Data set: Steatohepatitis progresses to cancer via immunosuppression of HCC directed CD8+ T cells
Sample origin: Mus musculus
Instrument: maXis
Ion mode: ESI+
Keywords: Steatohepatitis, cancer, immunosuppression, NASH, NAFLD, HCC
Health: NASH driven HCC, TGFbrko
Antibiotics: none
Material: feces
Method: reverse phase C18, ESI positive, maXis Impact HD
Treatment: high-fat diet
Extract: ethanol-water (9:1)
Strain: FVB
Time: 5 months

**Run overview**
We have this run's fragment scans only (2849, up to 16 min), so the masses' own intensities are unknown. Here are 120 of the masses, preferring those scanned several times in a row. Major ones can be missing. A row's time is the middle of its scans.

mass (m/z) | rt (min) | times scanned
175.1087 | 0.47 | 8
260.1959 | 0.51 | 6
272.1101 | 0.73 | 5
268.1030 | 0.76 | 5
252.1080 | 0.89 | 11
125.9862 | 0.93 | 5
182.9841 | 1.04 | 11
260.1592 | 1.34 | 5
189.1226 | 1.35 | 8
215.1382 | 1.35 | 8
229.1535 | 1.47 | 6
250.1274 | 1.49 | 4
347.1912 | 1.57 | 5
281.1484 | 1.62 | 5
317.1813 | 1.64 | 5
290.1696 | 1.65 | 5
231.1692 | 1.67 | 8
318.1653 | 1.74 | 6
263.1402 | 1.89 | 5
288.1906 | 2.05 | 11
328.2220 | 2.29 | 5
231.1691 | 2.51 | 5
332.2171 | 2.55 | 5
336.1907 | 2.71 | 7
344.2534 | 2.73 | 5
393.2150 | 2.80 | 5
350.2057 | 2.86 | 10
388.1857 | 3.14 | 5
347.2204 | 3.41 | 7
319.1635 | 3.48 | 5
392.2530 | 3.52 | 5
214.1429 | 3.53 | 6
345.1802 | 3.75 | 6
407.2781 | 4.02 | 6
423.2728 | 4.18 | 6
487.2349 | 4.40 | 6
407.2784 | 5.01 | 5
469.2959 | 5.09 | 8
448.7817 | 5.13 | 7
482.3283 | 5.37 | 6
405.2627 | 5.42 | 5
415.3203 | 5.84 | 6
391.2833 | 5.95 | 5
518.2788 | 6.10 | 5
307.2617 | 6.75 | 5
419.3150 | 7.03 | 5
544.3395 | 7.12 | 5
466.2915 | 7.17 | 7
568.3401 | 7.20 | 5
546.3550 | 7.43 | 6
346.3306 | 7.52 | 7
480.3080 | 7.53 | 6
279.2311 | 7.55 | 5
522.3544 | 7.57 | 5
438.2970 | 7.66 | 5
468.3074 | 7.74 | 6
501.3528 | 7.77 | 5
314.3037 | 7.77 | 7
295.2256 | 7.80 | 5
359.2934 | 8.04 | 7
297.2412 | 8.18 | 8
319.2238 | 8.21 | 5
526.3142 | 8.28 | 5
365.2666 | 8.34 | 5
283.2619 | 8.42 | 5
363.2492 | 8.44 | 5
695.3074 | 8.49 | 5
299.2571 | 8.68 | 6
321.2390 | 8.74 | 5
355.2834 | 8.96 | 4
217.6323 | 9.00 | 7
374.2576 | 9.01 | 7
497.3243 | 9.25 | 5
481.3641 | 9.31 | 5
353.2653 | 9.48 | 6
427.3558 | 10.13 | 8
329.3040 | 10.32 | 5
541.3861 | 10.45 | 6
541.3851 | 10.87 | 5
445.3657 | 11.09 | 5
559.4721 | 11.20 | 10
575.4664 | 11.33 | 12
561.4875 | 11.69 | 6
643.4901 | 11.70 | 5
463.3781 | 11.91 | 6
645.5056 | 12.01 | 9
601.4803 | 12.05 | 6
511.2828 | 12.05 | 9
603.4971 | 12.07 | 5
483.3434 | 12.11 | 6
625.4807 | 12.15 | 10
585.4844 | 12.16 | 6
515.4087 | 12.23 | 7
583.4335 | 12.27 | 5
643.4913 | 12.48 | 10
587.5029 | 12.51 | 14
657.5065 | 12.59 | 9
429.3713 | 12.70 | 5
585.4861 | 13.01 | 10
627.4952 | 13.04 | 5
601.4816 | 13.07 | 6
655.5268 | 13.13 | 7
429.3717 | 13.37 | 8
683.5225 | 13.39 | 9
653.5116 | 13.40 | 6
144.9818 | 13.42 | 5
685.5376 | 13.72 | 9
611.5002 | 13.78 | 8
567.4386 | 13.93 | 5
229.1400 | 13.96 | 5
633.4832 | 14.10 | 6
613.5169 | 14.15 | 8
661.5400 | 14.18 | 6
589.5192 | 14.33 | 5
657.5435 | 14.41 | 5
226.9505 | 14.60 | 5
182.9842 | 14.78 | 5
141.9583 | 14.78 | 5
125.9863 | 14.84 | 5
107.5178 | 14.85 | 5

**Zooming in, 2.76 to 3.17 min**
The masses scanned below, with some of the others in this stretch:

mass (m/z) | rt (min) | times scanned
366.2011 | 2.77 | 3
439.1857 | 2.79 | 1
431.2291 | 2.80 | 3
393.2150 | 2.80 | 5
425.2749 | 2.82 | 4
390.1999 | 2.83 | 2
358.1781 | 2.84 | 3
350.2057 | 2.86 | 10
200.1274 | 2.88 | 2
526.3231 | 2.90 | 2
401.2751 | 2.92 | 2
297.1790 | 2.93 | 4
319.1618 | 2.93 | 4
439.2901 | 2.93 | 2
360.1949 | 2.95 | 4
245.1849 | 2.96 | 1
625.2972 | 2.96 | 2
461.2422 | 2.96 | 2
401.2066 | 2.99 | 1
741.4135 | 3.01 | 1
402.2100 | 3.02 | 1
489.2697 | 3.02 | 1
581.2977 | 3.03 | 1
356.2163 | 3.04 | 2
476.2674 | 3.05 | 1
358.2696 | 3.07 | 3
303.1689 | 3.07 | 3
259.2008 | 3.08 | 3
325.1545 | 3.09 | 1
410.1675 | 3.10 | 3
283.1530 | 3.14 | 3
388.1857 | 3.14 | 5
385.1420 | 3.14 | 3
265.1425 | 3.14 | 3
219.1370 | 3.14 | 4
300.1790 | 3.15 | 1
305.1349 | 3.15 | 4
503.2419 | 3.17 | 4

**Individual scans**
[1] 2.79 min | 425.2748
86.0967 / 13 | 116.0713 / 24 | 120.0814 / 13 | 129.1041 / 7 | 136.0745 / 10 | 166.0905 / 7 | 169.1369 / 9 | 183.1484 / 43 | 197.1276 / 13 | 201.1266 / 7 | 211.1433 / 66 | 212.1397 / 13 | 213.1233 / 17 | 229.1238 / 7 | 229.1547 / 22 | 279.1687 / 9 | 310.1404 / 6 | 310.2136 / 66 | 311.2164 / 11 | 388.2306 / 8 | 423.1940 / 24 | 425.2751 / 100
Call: Likely formula C21H36N4O5 ([M+H]+, ion C21H37N4O5+).
Possible structures for C21H36N4O5 [M+H]+ (probability): CC(C)CC(N)C(=O)N1CCCC1C(=O)NC(C(=O)N1CCCC1C(=O)O)C(C)C (in silico) (9%) | CCC(C)C(N)C(=O)N1CCCC1C(=O)NC(C(=O)N1CCCC1C(=O)O)C(C)C (in silico) (3%) | not listed (88%)

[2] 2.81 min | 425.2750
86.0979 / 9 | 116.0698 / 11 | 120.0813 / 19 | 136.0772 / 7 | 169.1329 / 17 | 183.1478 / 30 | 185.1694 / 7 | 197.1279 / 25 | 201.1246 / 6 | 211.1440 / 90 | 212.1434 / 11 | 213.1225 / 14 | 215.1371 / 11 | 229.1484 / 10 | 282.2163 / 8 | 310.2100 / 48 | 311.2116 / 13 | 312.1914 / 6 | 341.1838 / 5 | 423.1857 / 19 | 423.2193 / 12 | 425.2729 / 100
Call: Likely formula C21H36N4O5 ([M+H]+, ion C21H37N4O5+).
Possible structures for C21H36N4O5 [M+H]+ (probability): CC(C)CC(N)C(=O)N1CCCC1C(=O)NC(C(=O)N1CCCC1C(=O)O)C(C)C (in silico) (7%) | CCC(C)C(N)C(=O)N1CCCC1C(=O)NC(C(=O)N1CCCC1C(=O)O)C(C)C (in silico) (5%) | not listed (88%)

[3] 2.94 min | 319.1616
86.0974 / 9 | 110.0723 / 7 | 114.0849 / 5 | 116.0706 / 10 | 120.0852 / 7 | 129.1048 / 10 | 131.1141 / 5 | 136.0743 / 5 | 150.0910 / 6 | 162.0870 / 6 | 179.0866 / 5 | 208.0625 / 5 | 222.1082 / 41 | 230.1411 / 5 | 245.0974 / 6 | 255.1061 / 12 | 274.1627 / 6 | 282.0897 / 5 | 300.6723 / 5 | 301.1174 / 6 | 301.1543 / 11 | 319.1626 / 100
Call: Ion formula probably C15H24N2NaO4+. This scan alone may not settle the call.

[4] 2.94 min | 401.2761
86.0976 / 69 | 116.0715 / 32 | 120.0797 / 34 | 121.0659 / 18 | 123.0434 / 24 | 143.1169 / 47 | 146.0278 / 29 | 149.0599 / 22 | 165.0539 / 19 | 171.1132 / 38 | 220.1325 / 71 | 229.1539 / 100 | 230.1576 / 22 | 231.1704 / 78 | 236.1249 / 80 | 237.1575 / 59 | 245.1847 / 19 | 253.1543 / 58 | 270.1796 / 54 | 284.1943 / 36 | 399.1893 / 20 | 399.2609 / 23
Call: Likely formula C19H36N4O5 ([M+H]+, ion C19H37N4O5+). This scan alone may not settle the call.

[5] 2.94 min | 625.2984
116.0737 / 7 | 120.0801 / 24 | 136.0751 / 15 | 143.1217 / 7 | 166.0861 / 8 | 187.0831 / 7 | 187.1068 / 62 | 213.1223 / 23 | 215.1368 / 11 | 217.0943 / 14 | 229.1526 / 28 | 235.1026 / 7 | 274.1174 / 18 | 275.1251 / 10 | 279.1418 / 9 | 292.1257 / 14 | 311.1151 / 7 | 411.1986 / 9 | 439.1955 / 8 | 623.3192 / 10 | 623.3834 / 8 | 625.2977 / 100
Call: Fragments with one fitting formula: 120.0801 C8H10N+. No confident formula. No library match.

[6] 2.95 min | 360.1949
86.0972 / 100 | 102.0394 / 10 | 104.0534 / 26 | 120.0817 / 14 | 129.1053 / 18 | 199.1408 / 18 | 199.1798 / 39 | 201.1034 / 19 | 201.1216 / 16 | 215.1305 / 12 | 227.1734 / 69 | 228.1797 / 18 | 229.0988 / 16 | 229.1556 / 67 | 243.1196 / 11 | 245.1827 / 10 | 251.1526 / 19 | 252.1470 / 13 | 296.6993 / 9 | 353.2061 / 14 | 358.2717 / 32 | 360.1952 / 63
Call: Ion formula probably C16H30N3O4S+. This scan alone may not settle the call.
Possible structures for C16H29N3O4S [M+H]+ (probability): Met-Pro-Ile, CCC(C)C(NC(=O)C1CCCN1C(=O)C(N)CCSC)C(=O)O (24%) | Met-Pro-Leu, CSCCC(N)C(=O)N1CCCC1C(=O)NC(CC(C)C)C(=O)O (5%) | not listed (71%)

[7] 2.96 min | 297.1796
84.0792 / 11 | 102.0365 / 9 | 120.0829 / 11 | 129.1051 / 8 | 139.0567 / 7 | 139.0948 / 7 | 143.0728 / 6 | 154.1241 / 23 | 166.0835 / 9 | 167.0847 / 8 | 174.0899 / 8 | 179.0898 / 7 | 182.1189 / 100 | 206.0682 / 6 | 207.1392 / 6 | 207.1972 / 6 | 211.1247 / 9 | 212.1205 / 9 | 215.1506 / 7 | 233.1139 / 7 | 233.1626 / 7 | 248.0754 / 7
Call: Ion formula probably C15H25N2O4+. This scan alone may not settle the call.

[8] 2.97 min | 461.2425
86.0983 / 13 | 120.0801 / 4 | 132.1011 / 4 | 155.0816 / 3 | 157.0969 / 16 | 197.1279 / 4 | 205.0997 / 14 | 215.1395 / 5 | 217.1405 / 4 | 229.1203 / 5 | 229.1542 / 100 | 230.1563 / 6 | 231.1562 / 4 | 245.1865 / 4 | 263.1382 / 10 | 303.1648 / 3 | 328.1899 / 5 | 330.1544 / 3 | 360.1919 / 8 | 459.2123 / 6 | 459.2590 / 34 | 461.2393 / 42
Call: Likely formula C20H36N4O6S ([M+H]+, ion C20H37N4O6S+). Class: Carboxylic acids and derivatives. This scan alone may not settle the call.

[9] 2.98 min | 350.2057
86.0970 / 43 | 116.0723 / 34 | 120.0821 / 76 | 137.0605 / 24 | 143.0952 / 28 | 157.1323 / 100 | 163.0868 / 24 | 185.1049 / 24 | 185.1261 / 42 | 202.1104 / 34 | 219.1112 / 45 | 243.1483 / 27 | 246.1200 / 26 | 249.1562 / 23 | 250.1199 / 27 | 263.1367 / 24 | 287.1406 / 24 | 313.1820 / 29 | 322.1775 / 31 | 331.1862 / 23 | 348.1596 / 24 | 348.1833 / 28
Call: Fragments with one fitting formula: 137.0605 C8H9O2+, 86.0970 C5H12N+. No confident formula. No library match.

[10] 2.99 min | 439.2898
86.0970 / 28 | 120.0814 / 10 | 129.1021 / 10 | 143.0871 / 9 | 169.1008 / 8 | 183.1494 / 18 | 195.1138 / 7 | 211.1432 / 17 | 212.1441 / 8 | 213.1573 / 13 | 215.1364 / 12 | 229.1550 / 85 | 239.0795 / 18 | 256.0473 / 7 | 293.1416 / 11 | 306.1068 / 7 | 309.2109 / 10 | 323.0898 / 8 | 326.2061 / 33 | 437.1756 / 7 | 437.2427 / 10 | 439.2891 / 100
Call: Likely formula C22H38N4O5 ([M+H]+, ion C22H39N4O5+).
Possible structures for C22H38N4O5 [M+H]+ (probability): CC(C)CC(N)C(=O)N1CCCC1C(=O)N1CCCC1C(=O)NC(CC(C)C)C(=O)O (7%) | CCC(C)C(NC(=O)C1CCCN1C(=O)C1CCCN1C(=O)C(N)CC(C)C)C(=O)O (in silico) (4%) | CCC(C)C(N)C(=O)N1CCCC1C(=O)N1CCCC1C(=O)NC(C(=O)O)C(C)CC (in silico) (3%) | not listed (86%)

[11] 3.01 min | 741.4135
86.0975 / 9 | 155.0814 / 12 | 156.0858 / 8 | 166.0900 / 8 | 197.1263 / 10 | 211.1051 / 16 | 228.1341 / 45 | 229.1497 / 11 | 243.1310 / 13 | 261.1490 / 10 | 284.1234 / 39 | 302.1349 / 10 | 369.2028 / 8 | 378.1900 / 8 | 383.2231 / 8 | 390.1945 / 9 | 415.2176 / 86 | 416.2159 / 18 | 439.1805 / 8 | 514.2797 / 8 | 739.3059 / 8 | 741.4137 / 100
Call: Ion formula probably C33H57N8O11+.

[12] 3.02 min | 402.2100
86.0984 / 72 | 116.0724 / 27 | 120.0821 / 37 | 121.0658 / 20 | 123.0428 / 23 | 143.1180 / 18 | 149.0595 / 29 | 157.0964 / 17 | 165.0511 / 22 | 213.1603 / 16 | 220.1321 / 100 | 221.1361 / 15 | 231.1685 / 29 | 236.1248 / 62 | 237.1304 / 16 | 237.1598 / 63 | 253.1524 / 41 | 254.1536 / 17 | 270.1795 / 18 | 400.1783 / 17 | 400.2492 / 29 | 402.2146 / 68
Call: Fragments with one fitting formula: 121.0658 C8H9O+. No confident formula. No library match.

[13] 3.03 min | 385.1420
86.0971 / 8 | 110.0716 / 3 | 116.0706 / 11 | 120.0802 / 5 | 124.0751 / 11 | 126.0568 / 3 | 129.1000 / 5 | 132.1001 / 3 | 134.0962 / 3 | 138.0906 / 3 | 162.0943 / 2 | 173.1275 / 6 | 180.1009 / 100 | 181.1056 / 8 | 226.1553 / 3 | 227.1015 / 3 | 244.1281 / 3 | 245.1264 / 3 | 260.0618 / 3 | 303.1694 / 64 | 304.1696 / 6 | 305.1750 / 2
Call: Fragments with one fitting formula: 120.0802 C8H10N+, 116.0706 C5H10NO2+, 86.0971 C5H12N+. No confident formula. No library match.

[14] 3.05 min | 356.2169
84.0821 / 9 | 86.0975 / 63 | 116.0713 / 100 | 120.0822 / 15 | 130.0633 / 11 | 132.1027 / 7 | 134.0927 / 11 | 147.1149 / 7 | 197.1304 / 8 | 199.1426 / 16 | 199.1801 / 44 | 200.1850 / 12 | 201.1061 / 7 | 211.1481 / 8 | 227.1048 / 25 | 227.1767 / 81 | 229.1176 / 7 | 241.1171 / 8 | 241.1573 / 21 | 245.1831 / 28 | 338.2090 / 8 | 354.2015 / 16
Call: Neutral losses: C5H7NO3 to 227.1767. Likely formula C17H29N3O5 ([M+H]+, ion C17H30N3O5+).
Possible structures for C17H29N3O5 [M+H]+ (probability): CCC(=O)NC(C)C(=O)NC(CC(C)C)C(=O)N1CCCC1C(=O)O (in silico) (8%) | CCCNC1OC1C(=O)NC(C(=O)N1CCCC1C(=O)O)C(C)CC (3%) | not listed (89%)

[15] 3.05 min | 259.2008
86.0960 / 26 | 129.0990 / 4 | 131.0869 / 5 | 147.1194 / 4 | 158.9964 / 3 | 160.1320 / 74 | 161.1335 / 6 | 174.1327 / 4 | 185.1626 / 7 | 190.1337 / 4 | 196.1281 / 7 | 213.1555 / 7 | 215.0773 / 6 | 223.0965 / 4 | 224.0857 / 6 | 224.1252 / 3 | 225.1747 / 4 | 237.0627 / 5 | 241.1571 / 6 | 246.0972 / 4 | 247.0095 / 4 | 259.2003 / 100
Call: Ion formula C13H27N2O3+; adduct and structure open. This scan alone may not settle the call.

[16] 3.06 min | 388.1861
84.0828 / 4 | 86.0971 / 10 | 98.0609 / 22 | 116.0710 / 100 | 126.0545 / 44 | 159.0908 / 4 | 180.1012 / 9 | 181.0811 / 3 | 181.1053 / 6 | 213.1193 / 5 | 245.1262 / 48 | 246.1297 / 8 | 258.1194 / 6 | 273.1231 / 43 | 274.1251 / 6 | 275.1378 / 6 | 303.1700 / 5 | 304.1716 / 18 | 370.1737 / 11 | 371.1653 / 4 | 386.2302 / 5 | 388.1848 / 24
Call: Likely formula C20H25N3O5 ([M+H]+, ion C20H26N3O5+). Class: Carboxylic acids and derivatives.
Possible structures for C20H25N3O5 [M+H]+ (probability): O=CN1CCCC1C(=O)NC(Cc1ccccc1)C(=O)N1CCCC1C(=O)O (in silico) (20%) | not listed (80%)

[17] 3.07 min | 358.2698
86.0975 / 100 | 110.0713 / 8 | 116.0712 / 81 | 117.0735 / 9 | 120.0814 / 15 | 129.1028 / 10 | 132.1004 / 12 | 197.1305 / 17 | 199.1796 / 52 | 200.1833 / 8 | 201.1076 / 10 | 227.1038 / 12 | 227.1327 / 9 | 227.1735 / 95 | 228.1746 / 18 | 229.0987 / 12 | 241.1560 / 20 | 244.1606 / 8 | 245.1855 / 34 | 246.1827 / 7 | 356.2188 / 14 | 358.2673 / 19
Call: Ion formula C18H36N3O4+; adduct and structure open. This scan alone may not settle the call.

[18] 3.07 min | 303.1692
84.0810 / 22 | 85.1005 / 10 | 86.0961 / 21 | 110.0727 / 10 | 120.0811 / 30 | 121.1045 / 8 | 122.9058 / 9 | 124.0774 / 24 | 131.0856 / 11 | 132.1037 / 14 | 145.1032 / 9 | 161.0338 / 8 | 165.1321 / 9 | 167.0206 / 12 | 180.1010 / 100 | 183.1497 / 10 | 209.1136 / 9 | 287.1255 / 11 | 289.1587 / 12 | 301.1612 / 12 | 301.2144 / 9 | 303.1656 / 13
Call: Ion formula probably C17H23N2O3+.

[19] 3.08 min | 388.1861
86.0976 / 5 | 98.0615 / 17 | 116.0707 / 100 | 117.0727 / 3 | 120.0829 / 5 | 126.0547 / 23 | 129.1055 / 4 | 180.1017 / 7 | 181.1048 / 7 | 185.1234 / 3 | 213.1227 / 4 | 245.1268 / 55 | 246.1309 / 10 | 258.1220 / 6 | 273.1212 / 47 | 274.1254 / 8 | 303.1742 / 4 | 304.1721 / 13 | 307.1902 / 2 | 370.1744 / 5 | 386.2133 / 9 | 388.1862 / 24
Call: Likely formula C20H25N3O5 ([M+H]+, ion C20H26N3O5+). Class: Carboxylic acids and derivatives.
Possible structures for C20H25N3O5 [M+H]+ (probability): O=CN1CCCC1C(=O)NC(Cc1ccccc1)C(=O)N1CCCC1C(=O)O (in silico) (20%) | not listed (80%)

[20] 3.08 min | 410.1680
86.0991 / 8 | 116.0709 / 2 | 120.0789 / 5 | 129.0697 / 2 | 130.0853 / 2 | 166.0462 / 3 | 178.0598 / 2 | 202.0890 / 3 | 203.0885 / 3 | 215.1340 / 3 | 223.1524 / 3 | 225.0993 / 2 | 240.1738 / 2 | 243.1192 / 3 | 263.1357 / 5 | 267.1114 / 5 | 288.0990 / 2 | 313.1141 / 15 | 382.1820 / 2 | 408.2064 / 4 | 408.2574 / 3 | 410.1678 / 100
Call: Comes out with scan 16, and together they fit one molecule, C20H25N3O5, as [M+H]+ there and [M+Na]+ here. So this ion is probably C20H25N3NaO5+.

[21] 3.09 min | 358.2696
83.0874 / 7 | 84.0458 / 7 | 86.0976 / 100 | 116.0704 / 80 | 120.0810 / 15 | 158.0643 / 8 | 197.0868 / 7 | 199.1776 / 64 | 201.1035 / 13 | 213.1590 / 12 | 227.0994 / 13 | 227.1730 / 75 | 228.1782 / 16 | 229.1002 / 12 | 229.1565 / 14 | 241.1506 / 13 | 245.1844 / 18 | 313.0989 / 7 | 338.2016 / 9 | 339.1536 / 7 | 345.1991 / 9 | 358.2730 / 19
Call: Ion formula C18H36N3O4+; adduct and structure open. This scan alone may not settle the call.

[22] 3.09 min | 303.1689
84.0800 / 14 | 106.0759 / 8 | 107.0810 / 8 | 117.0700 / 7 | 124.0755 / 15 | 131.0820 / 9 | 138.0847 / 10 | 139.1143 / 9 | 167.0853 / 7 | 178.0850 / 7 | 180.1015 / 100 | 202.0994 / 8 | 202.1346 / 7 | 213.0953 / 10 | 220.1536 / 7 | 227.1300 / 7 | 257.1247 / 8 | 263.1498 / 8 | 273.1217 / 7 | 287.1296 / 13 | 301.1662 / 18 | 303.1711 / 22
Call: Ion formula probably C17H23N2O3+.

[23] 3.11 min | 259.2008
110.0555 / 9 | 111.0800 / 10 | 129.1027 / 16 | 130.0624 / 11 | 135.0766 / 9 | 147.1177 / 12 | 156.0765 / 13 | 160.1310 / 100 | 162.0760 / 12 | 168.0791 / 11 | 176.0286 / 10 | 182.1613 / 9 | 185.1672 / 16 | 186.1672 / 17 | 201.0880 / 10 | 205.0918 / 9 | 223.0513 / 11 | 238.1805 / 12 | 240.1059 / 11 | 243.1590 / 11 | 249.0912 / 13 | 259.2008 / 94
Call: Ion formula C13H27N2O3+; adduct and structure open. This scan alone may not settle the call. Much of the strong signal is not assigned to this ion.

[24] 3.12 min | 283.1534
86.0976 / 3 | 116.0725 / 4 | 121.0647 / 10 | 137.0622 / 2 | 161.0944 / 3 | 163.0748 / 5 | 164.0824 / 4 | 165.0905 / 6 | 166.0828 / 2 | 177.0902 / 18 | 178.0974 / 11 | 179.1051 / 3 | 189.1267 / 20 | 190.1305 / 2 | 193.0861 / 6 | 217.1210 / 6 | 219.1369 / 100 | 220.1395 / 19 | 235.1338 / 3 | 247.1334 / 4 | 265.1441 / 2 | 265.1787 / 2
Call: Likely formula C15H22O5 ([M+H]+, ion C15H23O5+).

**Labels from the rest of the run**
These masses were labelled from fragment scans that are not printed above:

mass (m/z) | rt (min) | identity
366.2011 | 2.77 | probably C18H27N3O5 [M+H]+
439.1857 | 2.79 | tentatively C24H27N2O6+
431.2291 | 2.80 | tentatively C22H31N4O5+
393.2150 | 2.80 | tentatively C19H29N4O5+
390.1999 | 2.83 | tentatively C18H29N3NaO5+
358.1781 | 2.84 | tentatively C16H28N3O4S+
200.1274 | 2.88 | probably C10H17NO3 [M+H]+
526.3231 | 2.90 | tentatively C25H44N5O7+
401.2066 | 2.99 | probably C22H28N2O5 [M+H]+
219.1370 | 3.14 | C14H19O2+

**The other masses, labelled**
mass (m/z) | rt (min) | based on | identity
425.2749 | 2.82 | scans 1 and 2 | probably C21H36N4O5 [M+H]+
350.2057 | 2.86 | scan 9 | not assigned
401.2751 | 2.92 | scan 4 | probably C19H36N4O5 [M+H]+
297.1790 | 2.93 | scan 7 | tentatively C15H25N2O4+
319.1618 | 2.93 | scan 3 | tentatively C15H24N2NaO4+
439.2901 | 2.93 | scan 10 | probably C22H38N4O5 [M+H]+
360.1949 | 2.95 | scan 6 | tentatively C16H30N3O4S+
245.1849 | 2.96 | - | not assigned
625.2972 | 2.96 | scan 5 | not assigned
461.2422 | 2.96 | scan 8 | probably C20H36N4O6S [M+H]+
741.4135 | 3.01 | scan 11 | tentatively C33H57N8O11+
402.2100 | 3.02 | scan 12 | not assigned
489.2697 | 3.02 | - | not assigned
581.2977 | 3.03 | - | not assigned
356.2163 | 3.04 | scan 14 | probably C17H29N3O5 [M+H]+
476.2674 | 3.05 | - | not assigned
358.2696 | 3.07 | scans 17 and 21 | probably C18H36N3O4+
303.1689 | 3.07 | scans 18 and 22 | tentatively C17H23N2O3+
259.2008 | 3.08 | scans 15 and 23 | probably C13H27N2O3+
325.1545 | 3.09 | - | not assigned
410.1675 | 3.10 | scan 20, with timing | probably [M+Na]+ of the molecule that gives 388.1857 (C20H25N3O5)
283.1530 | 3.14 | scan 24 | probably C15H22O5 [M+H]+
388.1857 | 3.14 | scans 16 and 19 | probably C20H25N3O5 [M+H]+
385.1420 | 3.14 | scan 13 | not assigned
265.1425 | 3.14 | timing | probably [M+H-H2O]+ of the molecule that gives 283.1530 (C15H22O5)
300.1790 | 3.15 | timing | probably [M+NH4]+ of the molecule that gives 283.1530 (C15H22O5)
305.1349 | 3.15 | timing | probably [M+Na]+ of the molecule that gives 283.1530 (C15H22O5)
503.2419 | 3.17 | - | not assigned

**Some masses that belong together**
- At 3.14 min, 4 masses probably come from one molecule, C15H22O5: 283.1530 [M+H]+, 305.1349 [M+Na]+, 300.1790 [M+NH4]+ and 265.1425 [M+H-H2O]+.
- At 3.14 min, 2 masses probably come from one molecule, C20H25N3O5: 388.1857 [M+H]+ and 410.1675 [M+Na]+.